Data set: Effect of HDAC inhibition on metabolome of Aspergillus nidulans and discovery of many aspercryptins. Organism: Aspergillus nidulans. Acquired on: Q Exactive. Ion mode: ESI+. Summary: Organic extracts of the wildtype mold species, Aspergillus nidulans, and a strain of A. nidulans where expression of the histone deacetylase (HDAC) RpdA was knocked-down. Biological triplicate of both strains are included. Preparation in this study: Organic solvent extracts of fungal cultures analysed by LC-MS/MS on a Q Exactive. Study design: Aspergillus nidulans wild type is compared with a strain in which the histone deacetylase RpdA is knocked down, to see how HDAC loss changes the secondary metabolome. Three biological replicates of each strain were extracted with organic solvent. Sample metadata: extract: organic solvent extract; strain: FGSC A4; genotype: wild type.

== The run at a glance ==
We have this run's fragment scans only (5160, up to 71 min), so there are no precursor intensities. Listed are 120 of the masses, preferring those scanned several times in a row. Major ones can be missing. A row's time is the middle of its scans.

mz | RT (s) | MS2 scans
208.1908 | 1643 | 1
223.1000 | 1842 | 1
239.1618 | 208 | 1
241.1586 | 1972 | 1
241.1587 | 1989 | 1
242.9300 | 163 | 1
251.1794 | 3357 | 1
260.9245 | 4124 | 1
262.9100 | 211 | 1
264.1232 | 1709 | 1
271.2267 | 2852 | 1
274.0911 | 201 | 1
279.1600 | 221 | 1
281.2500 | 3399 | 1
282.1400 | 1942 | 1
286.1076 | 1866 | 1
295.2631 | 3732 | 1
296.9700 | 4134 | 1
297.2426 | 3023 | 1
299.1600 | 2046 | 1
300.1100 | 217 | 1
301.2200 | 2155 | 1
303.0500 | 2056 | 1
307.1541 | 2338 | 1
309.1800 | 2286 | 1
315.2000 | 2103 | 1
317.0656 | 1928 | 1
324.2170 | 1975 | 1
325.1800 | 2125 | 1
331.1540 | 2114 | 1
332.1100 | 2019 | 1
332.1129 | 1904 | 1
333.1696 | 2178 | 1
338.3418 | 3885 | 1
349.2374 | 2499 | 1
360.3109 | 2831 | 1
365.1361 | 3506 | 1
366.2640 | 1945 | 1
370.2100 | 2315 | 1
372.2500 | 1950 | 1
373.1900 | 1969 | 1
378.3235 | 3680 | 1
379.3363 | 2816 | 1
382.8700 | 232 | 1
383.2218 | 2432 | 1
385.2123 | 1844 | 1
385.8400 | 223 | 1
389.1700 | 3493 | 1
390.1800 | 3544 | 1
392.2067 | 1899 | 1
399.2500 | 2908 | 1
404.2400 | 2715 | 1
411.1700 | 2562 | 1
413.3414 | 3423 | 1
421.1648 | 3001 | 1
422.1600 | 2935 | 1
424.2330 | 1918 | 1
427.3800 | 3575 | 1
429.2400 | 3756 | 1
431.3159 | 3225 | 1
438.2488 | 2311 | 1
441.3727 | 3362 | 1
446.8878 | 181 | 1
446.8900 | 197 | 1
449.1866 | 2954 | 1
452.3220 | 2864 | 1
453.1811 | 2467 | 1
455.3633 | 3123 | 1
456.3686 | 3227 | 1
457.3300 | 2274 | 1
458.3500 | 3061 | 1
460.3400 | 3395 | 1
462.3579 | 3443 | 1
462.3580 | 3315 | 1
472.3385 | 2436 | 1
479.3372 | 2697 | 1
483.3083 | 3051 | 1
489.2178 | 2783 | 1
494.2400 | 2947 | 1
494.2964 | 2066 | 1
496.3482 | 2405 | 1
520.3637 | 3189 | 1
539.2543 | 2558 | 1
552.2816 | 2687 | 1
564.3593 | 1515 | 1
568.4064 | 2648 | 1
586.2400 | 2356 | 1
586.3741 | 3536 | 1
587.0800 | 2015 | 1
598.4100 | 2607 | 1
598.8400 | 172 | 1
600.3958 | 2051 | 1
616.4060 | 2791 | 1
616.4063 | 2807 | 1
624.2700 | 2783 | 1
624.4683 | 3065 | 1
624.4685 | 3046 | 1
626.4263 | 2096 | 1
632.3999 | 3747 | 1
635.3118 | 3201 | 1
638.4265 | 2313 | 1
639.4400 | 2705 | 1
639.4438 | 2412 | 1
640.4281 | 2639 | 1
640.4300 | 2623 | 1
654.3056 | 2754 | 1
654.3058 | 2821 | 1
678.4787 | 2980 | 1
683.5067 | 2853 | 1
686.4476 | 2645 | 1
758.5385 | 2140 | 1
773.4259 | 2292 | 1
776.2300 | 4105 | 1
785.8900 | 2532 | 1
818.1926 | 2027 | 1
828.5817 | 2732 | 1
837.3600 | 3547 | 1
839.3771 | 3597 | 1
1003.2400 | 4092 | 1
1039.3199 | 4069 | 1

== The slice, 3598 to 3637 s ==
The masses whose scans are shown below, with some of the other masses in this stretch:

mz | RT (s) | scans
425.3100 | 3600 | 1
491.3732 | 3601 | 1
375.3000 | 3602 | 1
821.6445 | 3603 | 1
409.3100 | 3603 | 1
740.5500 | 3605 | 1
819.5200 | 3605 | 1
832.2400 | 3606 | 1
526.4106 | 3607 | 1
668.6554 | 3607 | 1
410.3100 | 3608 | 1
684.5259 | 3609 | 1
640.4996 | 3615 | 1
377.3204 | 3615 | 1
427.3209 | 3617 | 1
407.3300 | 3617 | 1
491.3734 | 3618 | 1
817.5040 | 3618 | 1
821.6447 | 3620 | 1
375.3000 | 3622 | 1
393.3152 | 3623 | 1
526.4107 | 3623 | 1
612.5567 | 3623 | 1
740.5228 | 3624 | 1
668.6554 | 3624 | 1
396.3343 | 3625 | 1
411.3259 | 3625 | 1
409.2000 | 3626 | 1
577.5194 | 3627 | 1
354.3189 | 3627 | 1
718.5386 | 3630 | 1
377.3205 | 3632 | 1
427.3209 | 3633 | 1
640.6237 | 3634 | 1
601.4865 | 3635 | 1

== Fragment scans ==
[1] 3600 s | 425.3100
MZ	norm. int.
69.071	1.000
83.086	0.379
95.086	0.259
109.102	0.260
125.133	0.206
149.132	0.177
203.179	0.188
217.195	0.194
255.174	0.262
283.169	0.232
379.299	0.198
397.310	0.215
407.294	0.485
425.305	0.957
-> Fragments with one fitting formula: 149.132 C11H17+, 125.133 C9H17+, 109.102 C8H13+, 95.086 C7H11+, 83.086 C6H11+, 69.071 C5H9+. Formula: undetermined. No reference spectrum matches.

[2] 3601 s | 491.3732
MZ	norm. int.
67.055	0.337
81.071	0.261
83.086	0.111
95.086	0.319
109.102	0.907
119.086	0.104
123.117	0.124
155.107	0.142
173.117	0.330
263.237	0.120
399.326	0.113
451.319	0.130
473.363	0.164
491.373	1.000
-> Ion formula C30H51O5+; adduct and structure open. (p = 0.98).
Fragment ions: 491.373: C30H51O5+ (precursor) | 473.363: C30H49O4+ loss of H2O | 399.326: C27H43O2+ loss of C3H8O3 | 263.237: C18H31O+ | 173.117: C9H17O3+ | 155.107: C9H15O2+ | 123.117: C9H15+ | 119.086: C9H11+ | 109.102: C8H13+ | 95.086: C7H11+ | 83.086: C6H11+ | 81.071: C6H9+ | 67.055: C5H7+

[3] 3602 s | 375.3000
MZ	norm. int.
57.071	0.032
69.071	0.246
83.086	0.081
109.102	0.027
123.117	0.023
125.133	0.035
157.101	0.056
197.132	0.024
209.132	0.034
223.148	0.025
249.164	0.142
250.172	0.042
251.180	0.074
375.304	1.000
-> Fragments with one fitting formula: 157.101 C12H13+, 125.133 C9H17+, 123.117 C9H15+, 109.102 C8H13+, 83.086 C6H11+, 69.071 C5H9+, 57.071 C4H9+. Ranked ion formulas (unconfirmed): C23H39N2O2+ 0.17. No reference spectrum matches.

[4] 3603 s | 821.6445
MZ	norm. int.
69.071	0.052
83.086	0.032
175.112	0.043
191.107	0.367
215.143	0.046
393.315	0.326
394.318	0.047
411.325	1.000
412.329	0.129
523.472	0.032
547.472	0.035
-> Tentative composition C56H85O4+. Another ion of the same compound would help confirm this. (p = 0.58).
Fragment ions: 411.325: C28H43O2+ | 393.315: C28H41O+ | 215.143: C15H19O+ | 191.107: C12H15O2+ | 175.112: C12H15O+ | 69.071: C5H9+

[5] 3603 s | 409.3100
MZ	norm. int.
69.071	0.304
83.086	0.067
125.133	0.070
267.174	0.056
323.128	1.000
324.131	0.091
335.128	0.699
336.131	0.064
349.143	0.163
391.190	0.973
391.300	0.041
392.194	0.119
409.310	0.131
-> Ion formula C28H41O2+; adduct and structure open. Another ion of the same compound would help confirm this. Some main peaks are unassigned, so the spectrum may be mixed.

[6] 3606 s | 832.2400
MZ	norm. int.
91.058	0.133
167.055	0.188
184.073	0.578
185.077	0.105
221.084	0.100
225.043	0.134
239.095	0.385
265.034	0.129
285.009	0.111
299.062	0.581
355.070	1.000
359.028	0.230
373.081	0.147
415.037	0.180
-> Reads as siloxane background ion. (p = 0.95)

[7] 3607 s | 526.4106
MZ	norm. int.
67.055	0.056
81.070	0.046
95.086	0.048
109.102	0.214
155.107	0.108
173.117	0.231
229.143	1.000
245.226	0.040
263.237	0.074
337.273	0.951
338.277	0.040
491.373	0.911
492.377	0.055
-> Ion C30H56NO6+, likely [M+NH4]+ of C30H52O6; structure open. (p = 0.99). Class: Glycerolipids.
Fragment ions: 491.373: C30H51O5+ loss of H2O + NH3 | 337.273: C21H37O3+ loss of C9H19NO3 | 263.237: C18H31O+ | 245.226: C18H29+ | 229.143: C12H21O4+ | 173.117: C9H17O3+ | 155.107: C9H15O2+ | 109.102: C8H13+ | 95.086: C7H11+ | 81.070: C6H9+ | 67.055: C5H7+

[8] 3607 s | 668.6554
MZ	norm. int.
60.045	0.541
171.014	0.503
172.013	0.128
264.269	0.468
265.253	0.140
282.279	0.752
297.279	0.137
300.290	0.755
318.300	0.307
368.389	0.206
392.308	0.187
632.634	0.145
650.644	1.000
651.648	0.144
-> A weak lead: Cer 42:0;O3, C42H85NO4, [M+H]+. (p = 0.53).
Fragment ions: 650.644: C42H84NO3+ loss of H2O | 632.634: C42H82NO2+ loss of 2 H2O | 368.389: C24H50NO+ | 318.300: C18H40NO3+ | 300.290: C18H38NO2+ | 297.279: C19H37O2+ | 282.279: C18H36NO+ | 265.253: C18H33O+ | 264.269: C18H34N+ | 60.045: C2H6NO+

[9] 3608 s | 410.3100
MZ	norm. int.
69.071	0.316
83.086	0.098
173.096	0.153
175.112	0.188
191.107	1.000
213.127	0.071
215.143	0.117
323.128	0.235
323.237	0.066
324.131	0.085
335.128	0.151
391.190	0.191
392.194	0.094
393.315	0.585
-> Fragments with one fitting formula: 83.086 C6H11+, 69.071 C5H9+. Formula: undetermined. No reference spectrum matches.

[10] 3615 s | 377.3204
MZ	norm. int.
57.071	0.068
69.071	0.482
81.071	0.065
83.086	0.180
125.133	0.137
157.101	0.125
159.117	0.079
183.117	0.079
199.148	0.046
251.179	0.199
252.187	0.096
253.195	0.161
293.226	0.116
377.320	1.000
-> Ion formula C28H41+; adduct and structure open. (p = 1.00). Class: Steroids and steroid derivatives.
Fragment ions: 377.320: C28H41+ (precursor) | 293.226: C22H29+ loss of C6H12 | 253.195: C19H25+ loss of C9H16 | 252.187: C19H24+• | 251.179: C19H23+ loss of C9H18 | 199.148: C15H19+ loss of C13H22 | 183.117: C14H15+ loss of C14H26 | 159.117: C12H15+ | 157.101: C12H13+ | 125.133: C9H17+ | 83.086: C6H11+ | 81.071: C6H9+ | 69.071: C5H9+ | 57.071: C4H9+

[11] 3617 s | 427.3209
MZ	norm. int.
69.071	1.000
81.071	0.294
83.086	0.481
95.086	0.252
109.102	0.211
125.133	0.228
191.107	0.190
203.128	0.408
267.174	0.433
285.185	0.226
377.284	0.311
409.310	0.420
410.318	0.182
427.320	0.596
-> Ion formula C28H43O3+; adduct and structure open. (p = 1.00). Class: Steroids and steroid derivatives.
Fragment ions: 427.320: C28H43O3+ (precursor) | 410.318: C28H42O2+• | 409.310: C28H41O2+ loss of H2O | 377.284: C27H37O+ | 285.185: C19H25O2+ loss of C9H18O | 267.174: C19H23O+ loss of C9H20O2 | 191.107: C12H15O2+ | 125.133: C9H17+ | 109.102: C8H13+ | 95.086: C7H11+ | 83.086: C6H11+ | 81.071: C6H9+ | 69.071: C5H9+

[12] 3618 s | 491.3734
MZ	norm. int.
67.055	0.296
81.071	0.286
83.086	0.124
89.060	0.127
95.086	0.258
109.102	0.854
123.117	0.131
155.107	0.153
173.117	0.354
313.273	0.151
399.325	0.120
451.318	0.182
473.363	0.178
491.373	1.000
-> Ion formula C30H51O5+; adduct and structure open. (p = 0.98).
Fragment ions: 491.373: C30H51O5+ (precursor) | 473.363: C30H49O4+ loss of H2O | 399.325: C27H43O2+ loss of C3H8O3 | 313.273: C19H37O3+ loss of C11H14O2 | 173.117: C9H17O3+ | 155.107: C9H15O2+ | 123.117: C9H15+ | 109.102: C8H13+ | 95.086: C7H11+ | 83.086: C6H11+ | 81.071: C6H9+ | 67.055: C5H7+

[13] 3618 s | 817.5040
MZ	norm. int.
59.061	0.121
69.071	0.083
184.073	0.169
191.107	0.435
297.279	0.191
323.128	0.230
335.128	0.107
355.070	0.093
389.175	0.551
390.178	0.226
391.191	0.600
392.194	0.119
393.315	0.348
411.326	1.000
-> Fragments with one fitting formula: 69.071 C5H9+, 59.061 C2H7N2+. Formula: undetermined. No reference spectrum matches.

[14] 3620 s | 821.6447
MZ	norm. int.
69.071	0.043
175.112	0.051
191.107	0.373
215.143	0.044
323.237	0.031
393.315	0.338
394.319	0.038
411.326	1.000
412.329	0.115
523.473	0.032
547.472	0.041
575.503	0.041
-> Ion formula C56H85O4+; adduct and structure open. Another ion of the same compound would help confirm this. (p = 0.90).
Fragment ions: 575.503: C37H67O4+ | 547.472: C35H63O4+ | 411.326: C28H43O2+ | 393.315: C28H41O+ | 215.143: C15H19O+ | 191.107: C12H15O2+ | 175.112: C12H15O+ | 69.071: C5H9+

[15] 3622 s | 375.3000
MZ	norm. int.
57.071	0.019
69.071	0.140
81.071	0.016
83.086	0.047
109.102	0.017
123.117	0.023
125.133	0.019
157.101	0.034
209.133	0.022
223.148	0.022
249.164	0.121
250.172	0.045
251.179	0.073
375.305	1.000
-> Fragments with one fitting formula: 157.101 C12H13+, 125.133 C9H17+, 123.117 C9H15+, 109.102 C8H13+, 83.086 C6H11+, 81.071 C6H9+, 69.071 C5H9+, 57.071 C4H9+. Ranked ion formulas (unconfirmed): C23H39N2O2+ 0.15. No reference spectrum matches.

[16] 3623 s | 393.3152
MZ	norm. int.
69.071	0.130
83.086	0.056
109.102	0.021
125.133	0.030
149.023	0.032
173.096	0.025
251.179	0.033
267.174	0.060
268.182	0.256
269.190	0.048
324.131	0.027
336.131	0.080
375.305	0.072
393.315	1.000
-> Ion formula C28H41O+; adduct and structure open. (p = 0.99).
Fragment ions: 393.315: C28H41O+ (precursor) | 375.305: C28H39+ loss of H2O | 269.190: C19H25O+ loss of C9H16 | 268.182: C19H24O+• | 267.174: C19H23O+ loss of C9H18 | 251.179: C19H23+ loss of C9H18O | 173.096: C12H13O+ | 125.133: C9H17+ | 109.102: C8H13+ | 83.086: C6H11+ | 69.071: C5H9+

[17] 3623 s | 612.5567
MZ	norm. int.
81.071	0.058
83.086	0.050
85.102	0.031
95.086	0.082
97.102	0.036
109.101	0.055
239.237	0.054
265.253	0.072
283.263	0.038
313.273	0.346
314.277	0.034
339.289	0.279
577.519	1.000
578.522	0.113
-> Lipid: DG 16:0_18:1 (C37H70O5, [M+NH4]+).
Fragment ions: 577.519: C37H69O4+ loss of H2O + NH3 | 339.289: C21H39O3+ | 313.273: C19H37O3+ | 265.253: C18H33O+ | 239.237: C16H31O+ | 109.101: C8H13+ | 95.086: C7H11+ | 83.086: C6H11+ | 81.071: C6H9+

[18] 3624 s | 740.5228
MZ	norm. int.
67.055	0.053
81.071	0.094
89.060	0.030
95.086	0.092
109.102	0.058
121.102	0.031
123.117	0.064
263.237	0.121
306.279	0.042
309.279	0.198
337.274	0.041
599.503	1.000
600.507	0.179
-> Lipid: PE 36:4 (C41H74NO8P, [M+H]+). Sum composition; the individual chains are not resolved.
Fragment ions: 599.503: C39H67O4+ loss of C2H8NO4P | 337.274: C21H37O3+ | 309.279: C20H37O2+ | 306.279: C20H36NO+ | 263.237: C18H31O+ | 123.117: C9H15+ | 109.102: C8H13+ | 95.086: C7H11+ | 81.071: C6H9+ | 67.055: C5H7+

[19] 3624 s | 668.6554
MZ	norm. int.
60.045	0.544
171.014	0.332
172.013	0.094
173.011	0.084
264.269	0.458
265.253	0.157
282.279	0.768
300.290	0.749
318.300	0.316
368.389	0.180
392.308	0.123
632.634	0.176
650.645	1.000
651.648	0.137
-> Ion C42H86NO4+, likely [M+H]+ of C42H85NO4; structure open. (p = 0.94).
Fragment ions: 650.645: C42H84NO3+ loss of H2O | 632.634: C42H82NO2+ loss of 2 H2O | 368.389: C24H50NO+ | 318.300: C18H40NO3+ | 300.290: C18H38NO2+ | 282.279: C18H36NO+ | 265.253: C18H33O+ | 264.269: C18H34N+ | 60.045: C2H6NO+

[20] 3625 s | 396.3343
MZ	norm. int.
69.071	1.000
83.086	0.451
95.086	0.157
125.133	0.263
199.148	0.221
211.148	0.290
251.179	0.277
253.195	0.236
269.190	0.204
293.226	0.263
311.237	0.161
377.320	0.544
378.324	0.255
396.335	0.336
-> Fragments with one fitting formula: 125.133 C9H17+, 95.086 C7H11+, 83.086 C6H11+, 69.071 C5H9+. Formula: undetermined. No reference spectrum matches.

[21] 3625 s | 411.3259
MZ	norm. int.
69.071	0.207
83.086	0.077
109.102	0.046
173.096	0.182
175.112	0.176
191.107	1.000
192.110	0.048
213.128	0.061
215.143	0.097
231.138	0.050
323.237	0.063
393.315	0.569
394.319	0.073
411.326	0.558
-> Ion formula C28H43O2+; adduct and structure open. (p = 1.00).
Possible structures (probability): C=C(CCC(C)C1CCC2C3=C(CCC21C)C1(C)CCC(O)CC1=CC3=O)C(C)C as [M+H]+ (in silico) (0.10) | Ergosterol peroxide, CC(C)C(C)C=CC(C)C1CCC2C1(C)CCC1C23C=CC2(CC(O)CCC12C)OO3 as [M+H-H2O]+ (0.04) | not listed (0.86)
Fragment ions: 411.326: C28H43O2+ (precursor) | 393.315: C28H41O+ loss of H2O | 323.237: C23H31O+ loss of C5H12O | 231.138: C15H19O2+ loss of C13H24 | 215.143: C15H19O+ loss of C13H24O | 213.128: C15H17O+ loss of C13H26O | 191.107: C12H15O2+ | 175.112: C12H15O+ | 173.096: C12H13O+ | 109.102: C8H13+ | 83.086: C6H11+ | 69.071: C5H9+

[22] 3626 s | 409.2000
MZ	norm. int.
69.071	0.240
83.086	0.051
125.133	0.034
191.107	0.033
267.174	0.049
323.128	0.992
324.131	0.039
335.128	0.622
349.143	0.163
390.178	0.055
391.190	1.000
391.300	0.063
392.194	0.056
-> Ion C25H29O5+, likely [M+H]+ of C25H28O5; structure open. (p = 0.96).
Possible structures for C25H28O5 [M+H]+ (probability): C=C(C)C1COc2c(C)cc3oc4c(CCC(C)C)ccc(O)c4c(=O)c3c2C1O (in silico) (0.07) | Emericellin, CC(C)=CCOc1c(C)cc2oc3c(CC=C(C)C)ccc(O)c3c(=O)c2c1CO (0.05) | not listed (0.88)
Fragment ions: 391.190: C25H27O4+ loss of H2O | 349.143: C22H21O4+ loss of C3H8O | 335.128: C21H19O4+ loss of C4H10O | 323.128: C20H19O4+ loss of C5H10O | 267.174: C19H23O+ loss of C6H6O4 | 83.086: C6H11+ | 69.071: C5H9+

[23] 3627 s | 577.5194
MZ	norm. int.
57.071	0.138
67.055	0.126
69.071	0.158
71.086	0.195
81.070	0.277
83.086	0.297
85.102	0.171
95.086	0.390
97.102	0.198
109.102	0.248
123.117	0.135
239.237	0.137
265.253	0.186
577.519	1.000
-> Ion formula C37H69O4+; adduct and structure open. (p = 1.00). Class: Glycerolipids.
Fragment ions: 577.519: C37H69O4+ (precursor) | 265.253: C18H33O+ | 239.237: C16H31O+ | 123.117: C9H15+ | 109.102: C8H13+ | 97.102: C7H13+ | 95.086: C7H11+ | 85.102: C6H13+ | 83.086: C6H11+ | 81.070: C6H9+ | 71.086: C5H11+ | 69.071: C5H9+ | 67.055: C5H7+ | 57.071: C4H9+

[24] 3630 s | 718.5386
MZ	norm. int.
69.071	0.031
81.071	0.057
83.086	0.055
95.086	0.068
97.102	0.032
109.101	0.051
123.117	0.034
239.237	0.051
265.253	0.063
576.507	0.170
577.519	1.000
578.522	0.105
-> [M+H]+ of PE 34:1, C39H76NO8P (rule-based lipid annotation). Sum composition; the individual chains are not resolved.
Fragment ions: 577.519: C37H69O4+ loss of C2H8NO4P | 265.253: C18H33O+ | 239.237: C16H31O+ | 109.101: C8H13+ | 95.086: C7H11+ | 83.086: C6H11+ | 81.071: C6H9+

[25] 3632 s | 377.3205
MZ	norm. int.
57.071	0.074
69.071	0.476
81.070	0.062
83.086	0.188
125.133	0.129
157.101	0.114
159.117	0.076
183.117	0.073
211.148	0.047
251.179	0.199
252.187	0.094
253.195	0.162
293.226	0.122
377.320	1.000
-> Ion formula C28H41+; adduct and structure open. (p = 1.00). Class: Steroids and steroid derivatives.
Fragment ions: 377.320: C28H41+ (precursor) | 293.226: C22H29+ loss of C6H12 | 253.195: C19H25+ loss of C9H16 | 252.187: C19H24+• | 251.179: C19H23+ loss of C9H18 | 211.148: C16H19+ loss of C12H22 | 183.117: C14H15+ loss of C14H26 | 159.117: C12H15+ | 157.101: C12H13+ | 125.133: C9H17+ | 83.086: C6H11+ | 81.070: C6H9+ | 69.071: C5H9+ | 57.071: C4H9+

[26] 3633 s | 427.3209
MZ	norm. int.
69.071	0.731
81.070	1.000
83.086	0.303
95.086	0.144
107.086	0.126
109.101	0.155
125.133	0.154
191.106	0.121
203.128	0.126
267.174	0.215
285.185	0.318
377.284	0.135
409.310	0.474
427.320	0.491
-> Ion formula C28H43O3+; adduct and structure open. (p = 1.00). Class: Steroids and steroid derivatives.
Fragment ions: 427.320: C28H43O3+ (precursor) | 409.310: C28H41O2+ loss of H2O | 377.284: C27H37O+ | 285.185: C19H25O2+ loss of C9H18O | 267.174: C19H23O+ loss of C9H20O2 | 191.106: C12H15O2+ | 125.133: C9H17+ | 109.101: C8H13+ | 107.086: C8H11+ | 95.086: C7H11+ | 83.086: C6H11+ | 81.070: C6H9+ | 69.071: C5H9+

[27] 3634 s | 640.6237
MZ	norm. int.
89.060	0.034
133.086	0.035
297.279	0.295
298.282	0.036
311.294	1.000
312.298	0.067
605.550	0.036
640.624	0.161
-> Tentative composition C40H82NO4+. (p = 0.57).
Possible structures for C40H78O4 [M+NH4]+ (probability): 2-octadecanoyloxyethyl icosanoate, CCCCCCCCCCCCCCCCCCCC(=O)OCCOC(=O)CCCCCCCCCCCCCCCCC (0.18) | not listed (0.82)
Fragment ions: 640.624: C40H82NO4+ (precursor) | 311.294: C20H39O2+ | 297.279: C19H37O2+

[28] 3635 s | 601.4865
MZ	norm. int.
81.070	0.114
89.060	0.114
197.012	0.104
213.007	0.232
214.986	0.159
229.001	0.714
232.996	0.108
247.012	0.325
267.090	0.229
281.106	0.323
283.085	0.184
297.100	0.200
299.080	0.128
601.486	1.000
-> Fragments with one fitting formula: 89.060 C4H9O2+, 81.070 C6H9+. Often a marker: 89.060 (polyethylene glycol unit); isomers are possible. Formula: undetermined. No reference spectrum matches.

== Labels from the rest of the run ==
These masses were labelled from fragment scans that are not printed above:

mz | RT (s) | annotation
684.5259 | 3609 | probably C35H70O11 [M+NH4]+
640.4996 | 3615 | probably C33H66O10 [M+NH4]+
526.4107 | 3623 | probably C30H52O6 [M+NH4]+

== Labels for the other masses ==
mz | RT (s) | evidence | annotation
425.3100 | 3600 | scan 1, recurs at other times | unassigned (perhaps background, or a peak's tail)
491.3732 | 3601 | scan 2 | C30H51O5+
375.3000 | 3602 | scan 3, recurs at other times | unassigned (perhaps background, or a peak's tail)
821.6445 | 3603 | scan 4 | tentatively C56H85O4+
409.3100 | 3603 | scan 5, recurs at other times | probably C28H41O2+ (the spectrum may be mixed) (perhaps background, or a peak's tail)
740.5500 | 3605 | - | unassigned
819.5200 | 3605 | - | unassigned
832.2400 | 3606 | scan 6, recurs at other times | probably a siloxane background ion (perhaps background, or a peak's tail)
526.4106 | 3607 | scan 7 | probably C30H52O6 [M+NH4]+
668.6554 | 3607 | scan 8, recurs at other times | tentatively Cer 42:0;O3, C42H85NO4 [M+H]+ (perhaps background, or a peak's tail)
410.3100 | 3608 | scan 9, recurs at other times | unassigned (perhaps background, or a peak's tail)
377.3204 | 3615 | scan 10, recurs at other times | C28H41+ (perhaps background, or a peak's tail)
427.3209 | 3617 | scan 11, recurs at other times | C28H43O3+ (perhaps background, or a peak's tail)
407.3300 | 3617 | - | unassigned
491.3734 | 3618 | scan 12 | C30H51O5+
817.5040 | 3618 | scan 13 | unassigned
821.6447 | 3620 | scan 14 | probably C56H85O4+
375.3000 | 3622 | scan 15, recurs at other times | unassigned (perhaps background, or a peak's tail)
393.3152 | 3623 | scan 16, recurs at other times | C28H41O+ (perhaps background, or a peak's tail)
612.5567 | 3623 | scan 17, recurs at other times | DG 16:0_18:1, C37H70O5 [M+NH4]+ (perhaps background, or a peak's tail)
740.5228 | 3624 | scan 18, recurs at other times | PE 36:4, C41H74NO8P [M+H]+ (perhaps background, or a peak's tail)
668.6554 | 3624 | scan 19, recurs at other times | probably C42H85NO4 [M+H]+ (perhaps background, or a peak's tail)
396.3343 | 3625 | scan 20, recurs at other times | unassigned (perhaps background, or a peak's tail)
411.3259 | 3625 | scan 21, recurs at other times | C28H43O2+ (perhaps background, or a peak's tail)
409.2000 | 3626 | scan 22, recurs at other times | probably C25H28O5 [M+H]+ (perhaps background, or a peak's tail)
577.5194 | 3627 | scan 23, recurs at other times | C37H69O4+ (perhaps background, or a peak's tail)
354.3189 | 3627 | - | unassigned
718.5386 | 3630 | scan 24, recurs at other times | PE 34:1, C39H76NO8P [M+H]+ (perhaps background, or a peak's tail)
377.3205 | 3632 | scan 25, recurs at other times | C28H41+ (perhaps background, or a peak's tail)
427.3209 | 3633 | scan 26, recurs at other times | C28H43O3+ (perhaps background, or a peak's tail)
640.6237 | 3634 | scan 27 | tentatively C40H82NO4+
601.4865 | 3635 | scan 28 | unassigned